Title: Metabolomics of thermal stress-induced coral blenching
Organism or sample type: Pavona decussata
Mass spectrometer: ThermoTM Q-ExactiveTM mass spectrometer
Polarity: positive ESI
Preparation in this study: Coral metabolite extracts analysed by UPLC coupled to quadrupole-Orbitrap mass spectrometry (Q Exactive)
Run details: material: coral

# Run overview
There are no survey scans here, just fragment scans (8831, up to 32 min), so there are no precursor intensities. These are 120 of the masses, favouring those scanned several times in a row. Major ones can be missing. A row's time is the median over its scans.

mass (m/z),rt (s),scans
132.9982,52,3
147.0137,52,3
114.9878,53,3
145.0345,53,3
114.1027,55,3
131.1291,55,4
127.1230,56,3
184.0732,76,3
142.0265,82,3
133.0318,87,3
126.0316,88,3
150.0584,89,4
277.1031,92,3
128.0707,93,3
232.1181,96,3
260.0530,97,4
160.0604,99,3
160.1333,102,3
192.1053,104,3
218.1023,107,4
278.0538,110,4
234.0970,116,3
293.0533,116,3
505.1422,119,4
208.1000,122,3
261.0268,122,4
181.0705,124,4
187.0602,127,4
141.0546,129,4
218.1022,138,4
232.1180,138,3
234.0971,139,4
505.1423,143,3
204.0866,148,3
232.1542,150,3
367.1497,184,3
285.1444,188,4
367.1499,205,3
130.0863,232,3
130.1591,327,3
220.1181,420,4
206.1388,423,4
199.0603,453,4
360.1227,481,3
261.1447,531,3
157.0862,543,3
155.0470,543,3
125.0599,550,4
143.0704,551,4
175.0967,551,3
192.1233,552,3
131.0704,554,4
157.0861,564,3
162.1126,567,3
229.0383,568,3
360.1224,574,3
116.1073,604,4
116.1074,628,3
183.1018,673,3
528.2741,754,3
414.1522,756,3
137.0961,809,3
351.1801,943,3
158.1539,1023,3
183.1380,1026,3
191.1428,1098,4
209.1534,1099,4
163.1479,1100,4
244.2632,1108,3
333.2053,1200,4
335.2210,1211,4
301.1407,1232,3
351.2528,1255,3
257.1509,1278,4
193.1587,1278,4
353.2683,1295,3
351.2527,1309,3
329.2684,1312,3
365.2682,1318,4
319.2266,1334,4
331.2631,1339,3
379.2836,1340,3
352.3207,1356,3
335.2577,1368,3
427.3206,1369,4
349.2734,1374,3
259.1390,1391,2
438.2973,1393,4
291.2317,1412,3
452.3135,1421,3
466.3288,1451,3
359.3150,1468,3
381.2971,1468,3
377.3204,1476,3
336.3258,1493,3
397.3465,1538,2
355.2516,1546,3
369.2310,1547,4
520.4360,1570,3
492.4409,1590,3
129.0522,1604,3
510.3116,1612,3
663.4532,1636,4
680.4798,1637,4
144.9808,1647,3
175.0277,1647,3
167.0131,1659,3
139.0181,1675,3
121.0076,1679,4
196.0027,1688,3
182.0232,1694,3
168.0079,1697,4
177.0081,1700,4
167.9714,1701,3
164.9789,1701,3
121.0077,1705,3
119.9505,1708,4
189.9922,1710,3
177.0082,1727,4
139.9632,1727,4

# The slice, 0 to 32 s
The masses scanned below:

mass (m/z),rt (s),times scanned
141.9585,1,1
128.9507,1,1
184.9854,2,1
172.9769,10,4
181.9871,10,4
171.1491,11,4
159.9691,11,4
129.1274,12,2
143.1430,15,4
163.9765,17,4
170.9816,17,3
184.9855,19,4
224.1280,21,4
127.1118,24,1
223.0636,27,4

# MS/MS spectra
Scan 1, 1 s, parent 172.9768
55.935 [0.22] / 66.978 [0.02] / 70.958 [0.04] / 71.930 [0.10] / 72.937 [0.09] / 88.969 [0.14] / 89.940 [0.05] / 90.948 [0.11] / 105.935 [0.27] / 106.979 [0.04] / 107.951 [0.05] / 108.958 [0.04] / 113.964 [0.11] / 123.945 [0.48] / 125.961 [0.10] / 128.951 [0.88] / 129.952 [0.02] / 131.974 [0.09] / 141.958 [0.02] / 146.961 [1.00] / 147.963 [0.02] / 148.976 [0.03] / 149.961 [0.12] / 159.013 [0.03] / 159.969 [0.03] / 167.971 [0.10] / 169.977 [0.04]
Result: Reads as inorganic or metal-containing ion. (p = 0.80)

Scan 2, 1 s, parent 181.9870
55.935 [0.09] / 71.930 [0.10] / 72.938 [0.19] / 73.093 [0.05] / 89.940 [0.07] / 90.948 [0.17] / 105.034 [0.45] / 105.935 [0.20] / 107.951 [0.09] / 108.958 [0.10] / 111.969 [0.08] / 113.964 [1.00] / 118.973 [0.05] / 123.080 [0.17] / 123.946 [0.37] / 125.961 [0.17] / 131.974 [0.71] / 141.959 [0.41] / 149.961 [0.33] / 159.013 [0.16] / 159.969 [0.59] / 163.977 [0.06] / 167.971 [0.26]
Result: Reads as inorganic or metal-containing ion. (p = 0.80)

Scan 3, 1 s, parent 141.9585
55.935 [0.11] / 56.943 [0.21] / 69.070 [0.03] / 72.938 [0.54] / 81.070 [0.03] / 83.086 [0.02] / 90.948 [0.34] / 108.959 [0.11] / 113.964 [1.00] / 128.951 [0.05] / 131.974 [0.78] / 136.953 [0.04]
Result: Reads as inorganic or metal-containing ion. (p = 0.80)

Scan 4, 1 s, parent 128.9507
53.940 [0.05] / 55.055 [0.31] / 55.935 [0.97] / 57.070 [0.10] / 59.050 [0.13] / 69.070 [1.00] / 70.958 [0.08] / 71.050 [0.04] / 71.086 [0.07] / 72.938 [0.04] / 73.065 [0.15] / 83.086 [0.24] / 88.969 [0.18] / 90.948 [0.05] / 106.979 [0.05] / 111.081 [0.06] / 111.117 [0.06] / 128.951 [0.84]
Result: No formula scored well. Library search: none.

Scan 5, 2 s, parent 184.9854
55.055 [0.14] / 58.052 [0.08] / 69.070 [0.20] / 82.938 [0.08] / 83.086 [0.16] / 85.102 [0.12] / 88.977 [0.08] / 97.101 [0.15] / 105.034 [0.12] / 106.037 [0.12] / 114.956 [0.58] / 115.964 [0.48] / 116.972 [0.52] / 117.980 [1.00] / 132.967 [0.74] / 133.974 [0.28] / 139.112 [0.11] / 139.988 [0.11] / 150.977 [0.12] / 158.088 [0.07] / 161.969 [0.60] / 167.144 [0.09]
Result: Reads as inorganic or metal-containing ion. (p = 0.80)

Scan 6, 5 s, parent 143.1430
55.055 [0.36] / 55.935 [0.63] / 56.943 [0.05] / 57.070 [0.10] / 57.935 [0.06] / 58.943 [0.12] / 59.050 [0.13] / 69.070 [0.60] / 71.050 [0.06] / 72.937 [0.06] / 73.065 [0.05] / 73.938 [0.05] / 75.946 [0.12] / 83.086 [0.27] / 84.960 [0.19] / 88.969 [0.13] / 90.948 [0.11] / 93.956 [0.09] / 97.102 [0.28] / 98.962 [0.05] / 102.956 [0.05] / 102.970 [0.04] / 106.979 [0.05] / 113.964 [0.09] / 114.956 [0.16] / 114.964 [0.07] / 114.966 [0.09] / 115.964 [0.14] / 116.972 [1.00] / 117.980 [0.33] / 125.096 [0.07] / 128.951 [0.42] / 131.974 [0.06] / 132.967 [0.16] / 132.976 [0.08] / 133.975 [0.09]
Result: Ion C9H19O+, likely [M+H]+ of C9H18O; structure open. Some main peaks are unassigned, so the spectrum may be mixed.

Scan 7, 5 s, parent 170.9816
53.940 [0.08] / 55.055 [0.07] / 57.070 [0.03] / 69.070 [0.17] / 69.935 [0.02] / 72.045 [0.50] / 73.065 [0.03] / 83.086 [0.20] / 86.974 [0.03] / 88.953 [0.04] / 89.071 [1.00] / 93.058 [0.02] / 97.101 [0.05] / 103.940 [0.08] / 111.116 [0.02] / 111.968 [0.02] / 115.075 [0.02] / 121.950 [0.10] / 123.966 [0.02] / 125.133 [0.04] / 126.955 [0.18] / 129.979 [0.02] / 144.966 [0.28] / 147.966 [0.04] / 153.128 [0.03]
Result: No formula scored well. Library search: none.

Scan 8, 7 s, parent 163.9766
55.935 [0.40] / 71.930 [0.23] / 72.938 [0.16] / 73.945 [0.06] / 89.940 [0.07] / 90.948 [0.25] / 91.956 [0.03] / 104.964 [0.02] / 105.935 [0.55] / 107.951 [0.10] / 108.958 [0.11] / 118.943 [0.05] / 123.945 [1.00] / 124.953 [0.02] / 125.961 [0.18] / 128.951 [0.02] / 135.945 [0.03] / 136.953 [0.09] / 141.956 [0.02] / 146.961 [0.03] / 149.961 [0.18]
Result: Reads as inorganic or metal-containing ion. (p = 0.80)

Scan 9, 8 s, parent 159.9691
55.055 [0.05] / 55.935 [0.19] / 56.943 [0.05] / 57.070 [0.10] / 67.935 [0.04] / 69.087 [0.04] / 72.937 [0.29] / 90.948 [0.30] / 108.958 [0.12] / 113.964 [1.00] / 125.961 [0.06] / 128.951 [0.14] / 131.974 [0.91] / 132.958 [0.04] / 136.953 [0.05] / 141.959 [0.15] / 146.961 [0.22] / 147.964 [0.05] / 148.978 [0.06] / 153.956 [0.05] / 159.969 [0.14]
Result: Reads as inorganic or metal-containing ion. (p = 0.80)

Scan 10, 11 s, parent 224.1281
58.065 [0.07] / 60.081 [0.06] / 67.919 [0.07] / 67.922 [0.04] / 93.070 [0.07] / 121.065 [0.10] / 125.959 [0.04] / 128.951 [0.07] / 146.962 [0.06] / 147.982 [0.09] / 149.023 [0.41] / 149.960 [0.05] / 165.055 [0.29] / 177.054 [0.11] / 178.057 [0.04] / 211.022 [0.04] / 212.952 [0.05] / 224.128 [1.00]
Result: Tentative composition C12H18NO3+. This spectrum alone may not be enough to confirm it.

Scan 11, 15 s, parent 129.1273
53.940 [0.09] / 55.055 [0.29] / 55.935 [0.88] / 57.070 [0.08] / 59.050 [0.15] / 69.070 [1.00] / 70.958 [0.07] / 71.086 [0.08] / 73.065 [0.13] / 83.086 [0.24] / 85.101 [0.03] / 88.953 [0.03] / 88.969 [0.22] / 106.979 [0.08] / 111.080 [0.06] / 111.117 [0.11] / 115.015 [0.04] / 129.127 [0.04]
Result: Ion C8H17O+, likely [M+H]+ of C8H16O; structure open. (p = 0.99).
Fragment ions:
- 129.127 = C8H17O+ precursor
- 111.117 = C8H15+ loss of H2O
- 83.086 = C6H11+ loss of C2H6O
- 73.065 = C4H9O+ loss of C4H8
- 71.086 = C5H11+ loss of C3H6O
- 69.070 = C5H9+ loss of C3H8O
- 59.050 = C3H7O+ loss of C5H10
- 57.070 = C4H9+ loss of C4H8O
- 55.055 = C4H7+ loss of C4H10O
Ranked candidates for C8H16O [M+H]+:
- 6% 1-Octen-3-ol, C=CC(O)CCCCC
- 4% 2,5-dimethylhexanal, CC(C)CCC(C)C=O
- 3% 2-methylheptanal, CCCCCC(C)C=O
- 87% none of these

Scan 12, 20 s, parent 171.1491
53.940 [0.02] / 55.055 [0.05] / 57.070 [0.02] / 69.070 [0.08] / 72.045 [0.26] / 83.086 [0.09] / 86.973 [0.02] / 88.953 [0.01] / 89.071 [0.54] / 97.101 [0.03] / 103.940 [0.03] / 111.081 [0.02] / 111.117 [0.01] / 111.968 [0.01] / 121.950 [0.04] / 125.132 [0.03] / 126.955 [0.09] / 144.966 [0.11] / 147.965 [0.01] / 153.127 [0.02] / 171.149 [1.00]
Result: Ion C9H19N2O+, likely [M+H]+ of C9H18N2O; structure open. (p = 0.91).
Fragment ions:
- 171.149 = C9H19N2O+ precursor
- 97.101 = C7H13+ loss of C2H6N2O
- 89.071 = C3H9N2O+ loss of C6H10
- 83.086 = C6H11+ loss of C3H8N2O
- 72.045 = C3H6NO+ loss of C6H13N
- 69.070 = C5H9+ loss of C4H10N2O
- 55.055 = C4H7+ loss of C5H12N2O

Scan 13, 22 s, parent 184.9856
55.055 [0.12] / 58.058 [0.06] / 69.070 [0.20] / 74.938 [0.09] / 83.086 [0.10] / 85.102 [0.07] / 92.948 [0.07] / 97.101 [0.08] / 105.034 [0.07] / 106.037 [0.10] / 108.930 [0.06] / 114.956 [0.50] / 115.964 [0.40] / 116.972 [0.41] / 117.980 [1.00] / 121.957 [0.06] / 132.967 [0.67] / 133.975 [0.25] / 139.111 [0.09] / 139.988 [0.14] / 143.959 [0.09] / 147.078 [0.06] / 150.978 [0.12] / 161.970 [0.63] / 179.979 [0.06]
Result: Reads as inorganic or metal-containing ion. (p = 0.80)

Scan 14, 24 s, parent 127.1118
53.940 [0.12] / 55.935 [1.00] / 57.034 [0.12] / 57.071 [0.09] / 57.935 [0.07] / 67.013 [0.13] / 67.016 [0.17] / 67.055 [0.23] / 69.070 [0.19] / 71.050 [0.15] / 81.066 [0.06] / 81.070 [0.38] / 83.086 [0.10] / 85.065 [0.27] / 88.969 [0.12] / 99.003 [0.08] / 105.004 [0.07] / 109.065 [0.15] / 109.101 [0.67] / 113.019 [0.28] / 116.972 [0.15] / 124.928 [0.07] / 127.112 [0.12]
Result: Ion C8H15O+, likely [M+H]+ of C8H14O; structure open. Some main peaks are unassigned, so the spectrum may be mixed.

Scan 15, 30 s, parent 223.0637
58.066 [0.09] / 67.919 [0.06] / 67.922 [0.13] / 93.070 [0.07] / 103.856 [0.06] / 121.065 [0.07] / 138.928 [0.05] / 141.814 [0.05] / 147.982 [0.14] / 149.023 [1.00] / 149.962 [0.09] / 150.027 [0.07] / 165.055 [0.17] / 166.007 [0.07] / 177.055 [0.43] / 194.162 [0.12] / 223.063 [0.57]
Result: Low-mass fragments fit 93.070 C7H9+, 58.066 C3H8N+. No formula scored well. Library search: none.

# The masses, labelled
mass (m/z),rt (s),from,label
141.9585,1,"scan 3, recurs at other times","probably an inorganic or metal-containing ion (perhaps background, or a peak's tail)"
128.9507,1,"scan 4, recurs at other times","unlabelled (perhaps background, or a peak's tail)"
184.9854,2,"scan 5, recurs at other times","probably an inorganic or metal-containing ion (perhaps background, or a peak's tail)"
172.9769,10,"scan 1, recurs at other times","probably an inorganic or metal-containing ion (perhaps background, or a peak's tail)"
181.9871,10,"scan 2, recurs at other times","probably an inorganic or metal-containing ion (perhaps background, or a peak's tail)"
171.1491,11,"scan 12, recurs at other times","probably C9H18N2O [M+H]+ (perhaps background, or a peak's tail)"
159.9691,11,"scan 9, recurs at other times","probably an inorganic or metal-containing ion (perhaps background, or a peak's tail)"
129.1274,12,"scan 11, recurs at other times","probably C8H16O [M+H]+ (perhaps background, or a peak's tail)"
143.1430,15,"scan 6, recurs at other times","probably C9H18O [M+H]+ (the spectrum may be mixed) (perhaps background, or a peak's tail)"
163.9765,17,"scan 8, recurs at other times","probably an inorganic or metal-containing ion (perhaps background, or a peak's tail)"
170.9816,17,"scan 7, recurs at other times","unlabelled (perhaps background, or a peak's tail)"
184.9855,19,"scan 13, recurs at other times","probably an inorganic or metal-containing ion (perhaps background, or a peak's tail)"
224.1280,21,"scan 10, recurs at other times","tentatively C12H18NO3+ (perhaps background, or a peak's tail)"
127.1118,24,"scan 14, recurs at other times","probably C8H14O [M+H]+ (the spectrum may be mixed) (perhaps background, or a peak's tail)"
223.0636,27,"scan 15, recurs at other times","unlabelled (perhaps background, or a peak's tail)"